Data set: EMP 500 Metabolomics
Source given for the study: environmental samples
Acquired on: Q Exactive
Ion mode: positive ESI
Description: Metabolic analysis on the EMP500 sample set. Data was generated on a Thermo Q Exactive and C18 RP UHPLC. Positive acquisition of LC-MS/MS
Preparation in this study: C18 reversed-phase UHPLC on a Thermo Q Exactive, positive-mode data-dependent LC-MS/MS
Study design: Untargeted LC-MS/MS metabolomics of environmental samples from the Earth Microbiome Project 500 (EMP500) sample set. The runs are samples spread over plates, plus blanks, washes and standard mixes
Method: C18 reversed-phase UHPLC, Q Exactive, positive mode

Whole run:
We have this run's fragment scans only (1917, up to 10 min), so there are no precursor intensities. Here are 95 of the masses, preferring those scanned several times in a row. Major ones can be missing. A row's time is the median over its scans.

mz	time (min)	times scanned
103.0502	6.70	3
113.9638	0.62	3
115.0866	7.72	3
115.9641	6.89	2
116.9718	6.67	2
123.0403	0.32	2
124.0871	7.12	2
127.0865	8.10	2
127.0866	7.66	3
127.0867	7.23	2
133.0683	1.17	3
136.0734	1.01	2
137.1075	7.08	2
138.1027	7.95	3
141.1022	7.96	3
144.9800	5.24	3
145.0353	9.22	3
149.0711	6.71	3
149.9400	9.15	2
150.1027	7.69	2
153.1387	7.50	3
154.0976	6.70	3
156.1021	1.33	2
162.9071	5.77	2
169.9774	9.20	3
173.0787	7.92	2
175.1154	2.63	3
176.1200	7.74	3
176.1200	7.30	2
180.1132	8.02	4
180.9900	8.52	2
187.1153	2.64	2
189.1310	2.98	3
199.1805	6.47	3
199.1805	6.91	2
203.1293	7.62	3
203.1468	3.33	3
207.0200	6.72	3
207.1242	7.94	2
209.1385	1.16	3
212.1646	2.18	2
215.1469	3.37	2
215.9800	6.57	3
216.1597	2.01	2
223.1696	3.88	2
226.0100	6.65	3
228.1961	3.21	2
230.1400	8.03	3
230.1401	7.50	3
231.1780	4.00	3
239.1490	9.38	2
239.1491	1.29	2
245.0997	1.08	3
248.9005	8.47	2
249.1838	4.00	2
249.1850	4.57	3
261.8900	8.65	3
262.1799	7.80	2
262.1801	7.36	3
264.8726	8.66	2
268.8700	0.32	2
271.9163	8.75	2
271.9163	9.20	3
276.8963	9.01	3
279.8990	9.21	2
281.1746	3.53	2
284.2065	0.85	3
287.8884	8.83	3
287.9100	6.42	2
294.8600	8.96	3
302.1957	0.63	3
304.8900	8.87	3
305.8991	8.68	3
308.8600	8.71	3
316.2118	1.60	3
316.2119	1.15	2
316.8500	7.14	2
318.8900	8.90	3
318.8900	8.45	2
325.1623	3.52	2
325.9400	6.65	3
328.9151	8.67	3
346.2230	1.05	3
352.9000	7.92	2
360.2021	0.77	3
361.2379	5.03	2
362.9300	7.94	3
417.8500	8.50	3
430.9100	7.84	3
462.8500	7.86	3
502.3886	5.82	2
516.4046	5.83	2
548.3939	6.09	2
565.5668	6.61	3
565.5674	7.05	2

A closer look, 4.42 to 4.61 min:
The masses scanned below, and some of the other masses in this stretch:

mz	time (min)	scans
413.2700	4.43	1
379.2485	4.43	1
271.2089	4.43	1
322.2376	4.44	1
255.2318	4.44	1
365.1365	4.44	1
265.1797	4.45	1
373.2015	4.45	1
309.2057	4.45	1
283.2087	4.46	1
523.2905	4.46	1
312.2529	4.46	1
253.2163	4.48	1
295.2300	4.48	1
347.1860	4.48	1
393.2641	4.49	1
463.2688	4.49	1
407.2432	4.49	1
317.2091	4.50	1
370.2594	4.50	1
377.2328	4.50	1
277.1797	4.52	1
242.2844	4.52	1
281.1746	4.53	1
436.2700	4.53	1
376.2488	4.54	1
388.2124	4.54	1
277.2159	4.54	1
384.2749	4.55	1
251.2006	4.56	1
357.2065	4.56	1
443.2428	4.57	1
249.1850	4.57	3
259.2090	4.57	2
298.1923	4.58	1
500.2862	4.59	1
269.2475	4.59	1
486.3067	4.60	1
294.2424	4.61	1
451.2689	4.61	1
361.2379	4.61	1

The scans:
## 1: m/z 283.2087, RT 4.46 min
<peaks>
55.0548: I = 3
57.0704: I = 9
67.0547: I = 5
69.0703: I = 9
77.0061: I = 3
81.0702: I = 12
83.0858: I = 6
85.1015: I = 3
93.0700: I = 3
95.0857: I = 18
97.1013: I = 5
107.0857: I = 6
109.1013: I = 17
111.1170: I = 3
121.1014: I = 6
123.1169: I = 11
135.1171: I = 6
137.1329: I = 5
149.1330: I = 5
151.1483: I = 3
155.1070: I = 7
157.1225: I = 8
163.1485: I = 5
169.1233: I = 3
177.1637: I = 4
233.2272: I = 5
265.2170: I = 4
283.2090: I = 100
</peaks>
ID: Tentative composition C17H31OS+. (p = 0.61).
Peaks: 283.2090 C17H31OS+ (precursor) | 233.2272 C17H29+ (loss of H2OS) | 177.1637 C13H21+ (loss of C4H10OS) | 163.1485 C12H19+ (loss of C5H12OS) | 151.1483 C11H19+ (loss of C6H12OS) | 149.1330 C11H17+ (loss of C6H14OS) | 137.1329 C10H17+ (loss of C7H14OS) | 135.1171 C10H15+ (loss of C7H16OS) | 123.1169 C9H15+ (loss of C8H16OS) | 121.1014 C9H13+ (loss of C8H18OS) | 111.1170 C8H15+ (loss of C9H16OS) | 109.1013 C8H13+ (loss of C9H18OS) | 107.0857 C8H11+ (loss of C9H20OS) | 97.1013 C7H13+ (loss of C10H18OS) | 95.0857 C7H11+ (loss of C10H20OS) | 93.0700 C7H9+ (loss of C10H22OS) | 85.1015 C6H13+ (loss of C11H18OS) | 83.0858 C6H11+ | 81.0702 C6H9+ | 77.0061 C2H5OS+ | 69.0703 C5H9+ | 67.0547 C5H7+ | 57.0704 C4H9+ | 55.0548 C4H7+

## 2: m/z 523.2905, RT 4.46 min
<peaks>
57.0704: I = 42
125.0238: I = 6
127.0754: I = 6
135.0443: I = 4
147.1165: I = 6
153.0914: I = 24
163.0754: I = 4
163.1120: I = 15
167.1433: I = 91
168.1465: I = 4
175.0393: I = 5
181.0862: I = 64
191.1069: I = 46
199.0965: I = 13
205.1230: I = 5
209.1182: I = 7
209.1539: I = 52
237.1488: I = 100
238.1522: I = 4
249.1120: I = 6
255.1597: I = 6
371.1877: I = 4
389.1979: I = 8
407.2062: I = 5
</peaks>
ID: Formula candidates: C28H43O9+, score 0.78. Assuming C28H43O9+: peaks explained: 407.2062 C22H31O7+, 389.1979 C22H29O6+, 255.1597 C14H23O4+, 249.1120 C14H17O4+, 237.1488 C14H21O3+, 209.1539 C13H21O2+, 209.1182 C12H17O3+, 205.1230 C13H17O2+, 199.0965 C10H15O4+, 191.1069 C12H15O2+, 181.0862 C10H13O3+, 175.0393 C10H7O3+, 167.1433 C11H19O+, 163.1120 C11H15O+, 163.0754 C10H11O2+, 153.0914 C9H13O2+, 147.1165 C11H15+, 135.0443 C8H7O2+, 127.0754 C7H11O2+, 125.0238 C6H5O3+, 57.0704 C4H9+.

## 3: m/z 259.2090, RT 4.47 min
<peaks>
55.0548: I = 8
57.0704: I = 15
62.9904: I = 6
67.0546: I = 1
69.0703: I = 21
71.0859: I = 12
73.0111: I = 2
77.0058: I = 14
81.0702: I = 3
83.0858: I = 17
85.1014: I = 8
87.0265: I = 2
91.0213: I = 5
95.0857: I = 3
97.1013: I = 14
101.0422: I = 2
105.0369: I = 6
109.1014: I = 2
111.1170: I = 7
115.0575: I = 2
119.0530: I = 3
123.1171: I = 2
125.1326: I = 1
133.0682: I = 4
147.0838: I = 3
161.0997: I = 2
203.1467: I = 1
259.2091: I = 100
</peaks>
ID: Tentative composition C15H31OS+. (p = 0.59).
Peaks: 259.2091 C15H31OS+ (precursor) | 203.1467 C11H23OS+ (loss of C4H8) | 161.0997 C8H17OS+ (loss of C7H14) | 147.0838 C7H15OS+ (loss of C8H16) | 133.0682 C6H13OS+ (loss of C9H18) | 125.1326 C9H17+ (loss of C6H14OS) | 123.1171 C9H15+ | 119.0530 C5H11OS+ (loss of C10H20) | 115.0575 C6H11S+ (loss of C9H20O) | 111.1170 C8H15+ (loss of C7H16OS) | 109.1014 C8H13+ | 105.0369 C4H9OS+ (loss of C11H22) | 101.0422 C5H9S+ (loss of C10H22O) | 97.1013 C7H13+ (loss of C8H18OS) | 95.0857 C7H11+ | 91.0213 C3H7OS+ (loss of C12H24) | 87.0265 C4H7S+ (loss of C11H24O) | 85.1014 C6H13+ (loss of C9H18OS) | 83.0858 C6H11+ (loss of C9H20OS) | 81.0702 C6H9+ | 77.0058 C2H5OS+ (loss of C13H26) | 73.0111 C3H5S+ (loss of C12H26O) | 71.0859 C5H11+ (loss of C10H20OS) | 69.0703 C5H9+ (loss of C10H22OS) | 67.0546 C5H7+ | 62.9904 CH3OS+ (loss of C14H28) | 57.0704 C4H9+ | 55.0548 C4H7+
Structure candidates for C15H30OS [M+H]+, most likely first: 1-sulfinylpentadecane, CCCCCCCCCCCCCCC=S=O 0.10 | not listed 0.90

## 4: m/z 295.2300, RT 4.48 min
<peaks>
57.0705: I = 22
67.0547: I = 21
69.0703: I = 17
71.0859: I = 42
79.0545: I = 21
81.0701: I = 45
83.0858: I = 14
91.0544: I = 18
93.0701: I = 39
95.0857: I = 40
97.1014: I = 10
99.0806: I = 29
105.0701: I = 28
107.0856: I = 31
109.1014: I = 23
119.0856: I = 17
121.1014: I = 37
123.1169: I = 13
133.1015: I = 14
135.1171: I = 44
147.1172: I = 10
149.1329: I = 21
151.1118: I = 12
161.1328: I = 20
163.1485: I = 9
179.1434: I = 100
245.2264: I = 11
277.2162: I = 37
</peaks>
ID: Small ions: 95.0857 C7H11+, 93.0701 C7H9+, 91.0544 C7H7+, 83.0858 C6H11+, 81.0701 C6H9+, 79.0545 C6H7+, 71.0859 C5H11+, 69.0703 C5H9+, 67.0547 C5H7+, 57.0705 C4H9+. Commonly read as 91.0544 (benzyl or tropylium), though other structures fit.

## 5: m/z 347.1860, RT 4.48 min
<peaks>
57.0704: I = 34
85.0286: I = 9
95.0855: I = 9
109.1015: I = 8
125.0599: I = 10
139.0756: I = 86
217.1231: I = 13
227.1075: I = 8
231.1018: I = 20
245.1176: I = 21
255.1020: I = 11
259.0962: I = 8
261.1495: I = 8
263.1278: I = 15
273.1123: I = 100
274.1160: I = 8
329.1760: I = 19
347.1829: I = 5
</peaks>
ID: The ion is C20H27O5+. (p = 1.00).
Peaks: 347.1829 C20H27O5+ (precursor) | 329.1760 C20H25O4+ (loss of H2O) | 273.1123 C16H17O4+ (loss of C4H10O) | 263.1278 C15H19O4+ (loss of C5H8O) | 261.1495 C16H21O3+ (loss of C4H6O2) | 259.0962 C15H15O4+ (loss of C5H12O) | 245.1176 C15H17O3+ (loss of C5H10O2) | 231.1018 C14H15O3+ (loss of C6H12O2) | 227.1075 C15H15O2+ (loss of C5H12O3) | 217.1231 C14H17O2+ (loss of C6H10O3) | 139.0756 C8H11O2+ | 125.0599 C7H9O2+ | 109.1015 C8H13+ | 95.0855 C7H11+ | 85.0286 C4H5O2+ | 57.0704 C4H9+

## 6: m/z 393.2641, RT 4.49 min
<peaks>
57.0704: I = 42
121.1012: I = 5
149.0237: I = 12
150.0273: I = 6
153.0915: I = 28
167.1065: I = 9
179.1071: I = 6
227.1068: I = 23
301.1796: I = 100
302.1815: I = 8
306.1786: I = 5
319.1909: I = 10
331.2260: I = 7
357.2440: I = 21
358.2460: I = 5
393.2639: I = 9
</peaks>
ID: Tentative composition C23H37O5+. Much of the strong signal is not assigned to this ion.

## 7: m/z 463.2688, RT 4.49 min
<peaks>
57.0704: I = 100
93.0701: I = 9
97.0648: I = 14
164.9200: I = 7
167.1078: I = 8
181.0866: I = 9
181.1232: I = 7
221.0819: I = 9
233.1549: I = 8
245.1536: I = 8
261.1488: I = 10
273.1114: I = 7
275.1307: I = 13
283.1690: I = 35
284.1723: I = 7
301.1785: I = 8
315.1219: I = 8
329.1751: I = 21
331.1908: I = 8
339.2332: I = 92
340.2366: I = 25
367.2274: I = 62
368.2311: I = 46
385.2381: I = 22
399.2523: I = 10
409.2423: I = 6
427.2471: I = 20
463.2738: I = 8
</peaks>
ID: Losses from the precursor: 2 H2O to 427.2471, CH2O2 + H2O to 399.2523. Small ions: 93.0701 C7H9+, 57.0704 C4H9+.

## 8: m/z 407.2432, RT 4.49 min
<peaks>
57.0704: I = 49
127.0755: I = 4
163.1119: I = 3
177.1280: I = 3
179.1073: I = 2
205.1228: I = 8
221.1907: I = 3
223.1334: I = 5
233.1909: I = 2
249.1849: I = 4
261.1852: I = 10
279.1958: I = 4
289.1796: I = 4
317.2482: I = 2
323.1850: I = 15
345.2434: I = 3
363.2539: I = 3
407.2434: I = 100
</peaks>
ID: Ion C23H35O6+, likely [M+H]+ of C23H34O6; structure open. (p = 0.88).
Peaks: 407.2434 C23H35O6+ (precursor) | 363.2539 C22H35O4+ (loss of CO2) | 345.2434 C22H33O3+ (loss of CH2O3) | 323.1850 C18H27O5+ (loss of C5H8O) | 317.2482 C21H33O2+ (loss of C2H2O4) | 289.1796 C18H25O3+ (loss of C5H10O3) | 279.1958 C17H27O3+ (loss of C6H8O3) | 261.1852 C17H25O2+ (loss of C6H10O4) | 249.1849 C16H25O2+ (loss of C7H10O4) | 233.1909 C16H25O+ (loss of C7H10O5) | 223.1334 C13H19O3+ (loss of C10H16O3) | 221.1907 C15H25O+ (loss of C8H10O5) | 205.1228 C13H17O2+ | 179.1073 C11H15O2+ | 177.1280 C12H17O+ | 163.1119 C11H15O+ | 127.0755 C7H11O2+ | 57.0704 C4H9+

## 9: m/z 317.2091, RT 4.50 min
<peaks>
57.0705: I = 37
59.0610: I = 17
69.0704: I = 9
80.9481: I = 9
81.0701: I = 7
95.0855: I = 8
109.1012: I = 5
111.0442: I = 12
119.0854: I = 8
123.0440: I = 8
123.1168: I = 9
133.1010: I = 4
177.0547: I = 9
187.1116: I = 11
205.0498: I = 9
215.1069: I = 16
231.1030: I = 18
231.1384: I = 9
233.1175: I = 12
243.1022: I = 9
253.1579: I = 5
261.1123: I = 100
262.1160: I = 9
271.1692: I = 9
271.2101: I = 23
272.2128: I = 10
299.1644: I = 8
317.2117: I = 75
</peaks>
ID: Small ions: 123.1168 C9H15+, 119.0854 C9H11+, 95.0855 C7H11+, 81.0701 C6H9+, 69.0704 C5H9+, 59.0610 C2H7N2+, 57.0705 C4H9+.

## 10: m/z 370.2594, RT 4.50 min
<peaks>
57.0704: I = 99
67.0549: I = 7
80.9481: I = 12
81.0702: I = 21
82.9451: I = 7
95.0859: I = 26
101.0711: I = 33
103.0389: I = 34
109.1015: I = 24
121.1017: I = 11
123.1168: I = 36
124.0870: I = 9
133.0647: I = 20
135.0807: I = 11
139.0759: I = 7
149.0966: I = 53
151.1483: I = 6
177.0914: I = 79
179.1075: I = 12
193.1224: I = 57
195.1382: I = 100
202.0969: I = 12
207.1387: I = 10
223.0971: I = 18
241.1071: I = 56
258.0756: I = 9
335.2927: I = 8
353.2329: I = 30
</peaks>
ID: The ion is C20H36NO5+. (p = 0.97).
Peaks: 353.2329 C20H33O5+ (loss of NH3) | 241.1071 C12H17O5+ (loss of C8H19N) | 207.1387 C13H19O2+ (loss of C7H17NO3) | 195.1382 C12H19O2+ (loss of C8H17NO3) | 193.1224 C12H17O2+ (loss of C8H19NO3) | 179.1075 C11H15O2+ (loss of C9H21NO3) | 177.0914 C11H13O2+ | 151.1483 C11H19+ | 149.0966 C10H13O+ | 139.0759 C8H11O2+ | 135.0807 C9H11O+ | 133.0647 C9H9O+ | 123.1168 C9H15+ | 121.1017 C9H13+ | 109.1015 C8H13+ | 103.0389 C4H7O3+ | 95.0859 C7H11+ | 81.0702 C6H9+ | 67.0549 C5H7+ | 57.0704 C4H9+

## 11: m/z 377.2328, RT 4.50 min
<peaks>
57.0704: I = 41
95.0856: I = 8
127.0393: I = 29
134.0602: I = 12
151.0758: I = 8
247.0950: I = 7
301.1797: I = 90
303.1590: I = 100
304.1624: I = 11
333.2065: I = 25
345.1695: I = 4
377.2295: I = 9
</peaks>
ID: Tentative composition C22H33O5+. (p = 0.86).
Peaks: 377.2295 C22H33O5+ (precursor) | 333.2065 C20H29O4+ (loss of C2H4O) | 303.1590 C18H23O4+ (loss of C4H10O) | 301.1797 C19H25O3+ (loss of C3H8O2) | 151.0758 C9H11O2+ | 127.0393 C6H7O3+ | 95.0856 C7H11+ | 57.0704 C4H9+

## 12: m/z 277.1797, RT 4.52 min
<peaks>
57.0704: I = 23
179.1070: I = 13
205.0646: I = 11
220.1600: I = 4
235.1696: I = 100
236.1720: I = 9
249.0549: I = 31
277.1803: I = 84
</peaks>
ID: Ion C17H25O3+, likely [M+H]+ of C17H24O3; structure open. (p = 0.70).
Peaks: 277.1803 C17H25O3+ (precursor) | 235.1696 C15H23O2+ (loss of C2H2O) | 179.1070 C11H15O2+ (loss of C6H10O) | 57.0704 C4H9+
Structure candidates for C17H24O3 [M+H]+, most likely first: (2,6-ditert-butyl-4-formylphenyl) acetate, CC(=O)Oc1c(C(C)(C)C)cc(C=O)cc1C(C)(C)C 0.37 | (3,6-ditert-butyl-2-formylphenyl) acetate, CC(=O)Oc1c(C(C)(C)C)ccc(C(C)(C)C)c1C=O 0.05 | (2,4-ditert-butyl-6-formylphenyl) acetate, CC(=O)Oc1c(C=O)cc(C(C)(C)C)cc1C(C)(C)C 0.04 | not listed 0.54

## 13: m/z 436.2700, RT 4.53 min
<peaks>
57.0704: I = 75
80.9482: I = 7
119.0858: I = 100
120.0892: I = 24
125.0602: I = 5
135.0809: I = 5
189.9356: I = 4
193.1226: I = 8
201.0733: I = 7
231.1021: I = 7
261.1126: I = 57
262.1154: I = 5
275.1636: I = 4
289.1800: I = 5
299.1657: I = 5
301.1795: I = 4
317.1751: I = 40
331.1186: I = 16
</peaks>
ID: Ion C24H38NO6+, likely [M+NH4]+ of C24H34O6; structure open. A better scan would help confirm this. (p = 0.88).
Peaks: 317.1751 C19H25O4+ (loss of C5H13NO2) | 301.1795 C19H25O3+ (loss of C5H13NO3) | 289.1800 C18H25O3+ (loss of C6H13NO3) | 275.1636 C17H23O3+ (loss of C7H15NO3) | 261.1126 C15H17O4+ (loss of C9H21NO2) | 231.1021 C14H15O3+ | 193.1226 C12H17O2+ | 135.0809 C9H11O+ | 125.0602 C7H9O2+ | 119.0858 C9H11+ | 57.0704 C4H9+

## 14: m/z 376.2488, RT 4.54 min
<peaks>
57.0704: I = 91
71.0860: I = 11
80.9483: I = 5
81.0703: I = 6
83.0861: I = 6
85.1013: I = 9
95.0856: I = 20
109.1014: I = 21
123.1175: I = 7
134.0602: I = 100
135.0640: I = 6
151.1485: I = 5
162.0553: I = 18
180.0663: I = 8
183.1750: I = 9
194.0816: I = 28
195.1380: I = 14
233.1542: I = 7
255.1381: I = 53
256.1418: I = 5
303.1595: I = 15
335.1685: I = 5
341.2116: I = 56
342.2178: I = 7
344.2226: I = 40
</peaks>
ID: The ion is C22H34NO4+. (p = 0.99).
Peaks: 344.2226 C21H30NO3+ (loss of CH4O) | 341.2116 C22H29O3+ (loss of H2O + NH3) | 303.1595 C18H23O4+ (loss of C4H11N) | 233.1542 C15H21O2+ (loss of C7H13NO2) | 195.1380 C12H19O2+ (loss of C10H15NO2) | 194.0816 C10H12NO3+ (loss of C12H22O) | 183.1750 C12H23O+ (loss of C10H11NO3) | 180.0663 C9H10NO3+ (loss of C13H24O) | 162.0553 C9H8NO2+ | 151.1485 C11H19+ | 123.1175 C9H15+ | 109.1014 C8H13+ | 95.0856 C7H11+ | 85.1013 C6H13+ | 83.0861 C6H11+ | 81.0703 C6H9+ | 71.0860 C5H11+ | 57.0704 C4H9+

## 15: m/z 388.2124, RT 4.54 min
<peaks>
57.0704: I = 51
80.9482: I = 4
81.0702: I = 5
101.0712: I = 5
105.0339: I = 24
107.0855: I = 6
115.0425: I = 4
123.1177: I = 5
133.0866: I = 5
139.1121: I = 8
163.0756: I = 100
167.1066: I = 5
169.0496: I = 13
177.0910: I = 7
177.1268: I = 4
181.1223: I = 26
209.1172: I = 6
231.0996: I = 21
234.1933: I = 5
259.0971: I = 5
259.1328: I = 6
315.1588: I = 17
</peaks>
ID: Tentative composition C22H30NO5+. (p = 0.64).
Peaks: 315.1588 C19H23O4+ (loss of C3H7NO) | 259.1328 C16H19O3+ (loss of C6H11NO2) | 259.0971 C15H15O4+ (loss of C7H15NO) | 209.1172 C12H17O3+ (loss of C10H13NO2) | 181.1223 C11H17O2+ | 177.1268 C12H17O+ | 177.0910 C11H13O2+ | 169.0496 C8H9O4+ | 167.1066 C10H15O2+ | 163.0756 C10H11O2+ | 139.1121 C9H15O+ | 123.1177 C9H15+ | 107.0855 C8H11+ | 105.0339 C7H5O+ | 81.0702 C6H9+ | 57.0704 C4H9+

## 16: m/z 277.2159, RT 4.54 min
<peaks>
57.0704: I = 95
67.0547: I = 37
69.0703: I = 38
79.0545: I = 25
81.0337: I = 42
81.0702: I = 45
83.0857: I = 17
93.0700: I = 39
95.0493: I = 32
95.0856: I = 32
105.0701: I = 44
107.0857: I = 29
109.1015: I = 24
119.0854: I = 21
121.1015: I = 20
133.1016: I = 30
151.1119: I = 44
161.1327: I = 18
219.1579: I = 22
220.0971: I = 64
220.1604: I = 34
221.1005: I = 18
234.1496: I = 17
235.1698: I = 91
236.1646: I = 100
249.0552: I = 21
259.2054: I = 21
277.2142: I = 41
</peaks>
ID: The ion is C18H29O2+. (p = 1.00).
Peaks: 277.2142 C18H29O2+ (precursor) | 259.2054 C18H27O+ (loss of H2O) | 235.1698 C15H23O2+ (loss of C3H6) | 161.1327 C12H17+ (loss of C6H12O2) | 151.1119 C10H15O+ (loss of C8H14O) | 133.1016 C10H13+ (loss of C8H16O2) | 121.1015 C9H13+ (loss of C9H16O2) | 119.0854 C9H11+ (loss of C9H18O2) | 109.1015 C8H13+ (loss of C10H16O2) | 107.0857 C8H11+ (loss of C10H18O2) | 105.0701 C8H9+ (loss of C10H20O2) | 95.0856 C7H11+ (loss of C11H18O2) | 95.0493 C6H7O+ (loss of C12H22O) | 93.0700 C7H9+ (loss of C11H20O2) | 83.0857 C6H11+ (loss of C12H18O2) | 81.0702 C6H9+ (loss of C12H20O2) | 81.0337 C5H5O+ (loss of C13H24O) | 79.0545 C6H7+ (loss of C12H22O2) | 69.0703 C5H9+ | 67.0547 C5H7+ | 57.0704 C4H9+

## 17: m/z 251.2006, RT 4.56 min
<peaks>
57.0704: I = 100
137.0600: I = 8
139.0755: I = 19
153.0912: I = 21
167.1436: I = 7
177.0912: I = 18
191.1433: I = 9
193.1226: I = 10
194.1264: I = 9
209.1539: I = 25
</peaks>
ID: Ion C16H27O2+, likely [M+H]+ of C16H26O2; structure open. (p = 0.92).
Peaks: 209.1539 C13H21O2+ (loss of C3H6) | 193.1226 C12H17O2+ (loss of C4H10) | 191.1433 C13H19O+ (loss of C3H8O) | 167.1436 C11H19O+ (loss of C5H8O) | 153.0912 C9H13O2+ (loss of C7H14) | 139.0755 C8H11O2+ (loss of C8H16) | 137.0600 C8H9O2+ (loss of C8H18) | 57.0704 C4H9+ (loss of C12H18O2)
Structure candidates for C16H26O2 [M+H]+, most likely first: 1,4-ditert-butyl-2,5-dimethoxybenzene, COc1cc(C(C)(C)C)c(OC)cc1C(C)(C)C 0.31 | not listed 0.69

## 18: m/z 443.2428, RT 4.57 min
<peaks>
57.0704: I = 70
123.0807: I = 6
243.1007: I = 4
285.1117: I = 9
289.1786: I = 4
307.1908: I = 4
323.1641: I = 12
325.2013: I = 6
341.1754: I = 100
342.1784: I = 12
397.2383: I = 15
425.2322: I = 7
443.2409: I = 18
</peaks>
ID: The ion is C26H35O6+. (p = 1.00).
Peaks: 443.2409 C26H35O6+ (precursor) | 425.2322 C26H33O5+ (loss of H2O) | 397.2383 C25H33O4+ (loss of CH2O2) | 341.1754 C21H25O4+ (loss of C5H10O2) | 325.2013 C18H29O5+ (loss of C8H6O) | 323.1641 C21H23O3+ (loss of C5H12O3) | 307.1908 C18H27O4+ (loss of C8H8O2) | 289.1786 C18H25O3+ (loss of C8H10O3) | 285.1117 C17H17O4+ (loss of C9H18O2) | 243.1007 C15H15O3+ | 123.0807 C8H11O+ | 57.0704 C4H9+

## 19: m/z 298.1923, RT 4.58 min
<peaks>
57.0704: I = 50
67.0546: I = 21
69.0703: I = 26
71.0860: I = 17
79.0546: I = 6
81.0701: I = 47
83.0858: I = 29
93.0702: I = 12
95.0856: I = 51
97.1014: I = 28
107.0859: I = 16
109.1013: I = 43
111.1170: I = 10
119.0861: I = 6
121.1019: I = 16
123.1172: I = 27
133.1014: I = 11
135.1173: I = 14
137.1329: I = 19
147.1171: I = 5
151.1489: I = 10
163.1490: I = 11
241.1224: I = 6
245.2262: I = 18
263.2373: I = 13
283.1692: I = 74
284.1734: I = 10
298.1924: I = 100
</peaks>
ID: Small ions: 163.1490 C12H19+, 151.1489 C11H19+, 147.1171 C11H15+, 137.1329 C10H17+, 135.1173 C10H15+, 133.1014 C10H13+, 123.1172 C9H15+, 121.1019 C9H13+, 119.0861 C9H11+, 111.1170 C8H15+, 109.1013 C8H13+, 107.0859 C8H11+, 97.1014 C7H13+, 95.0856 C7H11+, 93.0702 C7H9+, 83.0858 C6H11+, 81.0701 C6H9+, 79.0546 C6H7+, 71.0860 C5H11+, 69.0703 C5H9+, 67.0546 C5H7+, 57.0704 C4H9+. Formula candidates: C18H24N3O+, score 0.18.

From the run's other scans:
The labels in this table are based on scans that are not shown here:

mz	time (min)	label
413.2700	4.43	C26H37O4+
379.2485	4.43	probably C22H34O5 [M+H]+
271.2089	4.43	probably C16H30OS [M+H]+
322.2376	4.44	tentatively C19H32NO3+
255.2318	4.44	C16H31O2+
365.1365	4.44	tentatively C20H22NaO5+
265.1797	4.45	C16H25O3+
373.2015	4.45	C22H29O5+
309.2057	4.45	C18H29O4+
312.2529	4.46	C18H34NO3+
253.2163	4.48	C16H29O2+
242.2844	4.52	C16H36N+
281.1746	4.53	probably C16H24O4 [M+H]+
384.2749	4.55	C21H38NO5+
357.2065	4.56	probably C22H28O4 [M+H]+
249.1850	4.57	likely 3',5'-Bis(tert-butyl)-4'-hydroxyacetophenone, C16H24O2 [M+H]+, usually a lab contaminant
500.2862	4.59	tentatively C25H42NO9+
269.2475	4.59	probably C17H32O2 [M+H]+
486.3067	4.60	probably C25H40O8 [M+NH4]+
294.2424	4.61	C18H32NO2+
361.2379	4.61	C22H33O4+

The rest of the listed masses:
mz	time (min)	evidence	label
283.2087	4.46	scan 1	tentatively C17H31OS+
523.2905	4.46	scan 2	unknown
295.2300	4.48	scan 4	unknown
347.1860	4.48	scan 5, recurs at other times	C20H27O5+ (perhaps background, or a peak's tail)
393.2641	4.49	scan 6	tentatively C23H37O5+ (the spectrum may be mixed)
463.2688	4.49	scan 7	unknown
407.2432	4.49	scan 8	probably C23H34O6 [M+H]+
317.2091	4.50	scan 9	unknown
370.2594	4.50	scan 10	C20H36NO5+
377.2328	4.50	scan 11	tentatively C22H33O5+
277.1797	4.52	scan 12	probably C17H24O3 [M+H]+
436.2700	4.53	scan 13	probably C24H34O6 [M+NH4]+
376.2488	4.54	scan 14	C22H34NO4+
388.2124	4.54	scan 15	tentatively C22H30NO5+
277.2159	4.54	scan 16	C18H29O2+
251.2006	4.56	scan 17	probably C16H26O2 [M+H]+
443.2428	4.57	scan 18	C26H35O6+
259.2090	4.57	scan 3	tentatively C15H31OS+
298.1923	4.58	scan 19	unknown
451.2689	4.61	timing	probably [M+H-H2O]+ of the molecule that gives 486.3067 (C25H40O8)

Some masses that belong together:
- At 4.60 min, 2 masses probably come from one molecule, C25H40O8: 486.3067 [M+NH4]+ and 451.2689 [M+H-H2O]+.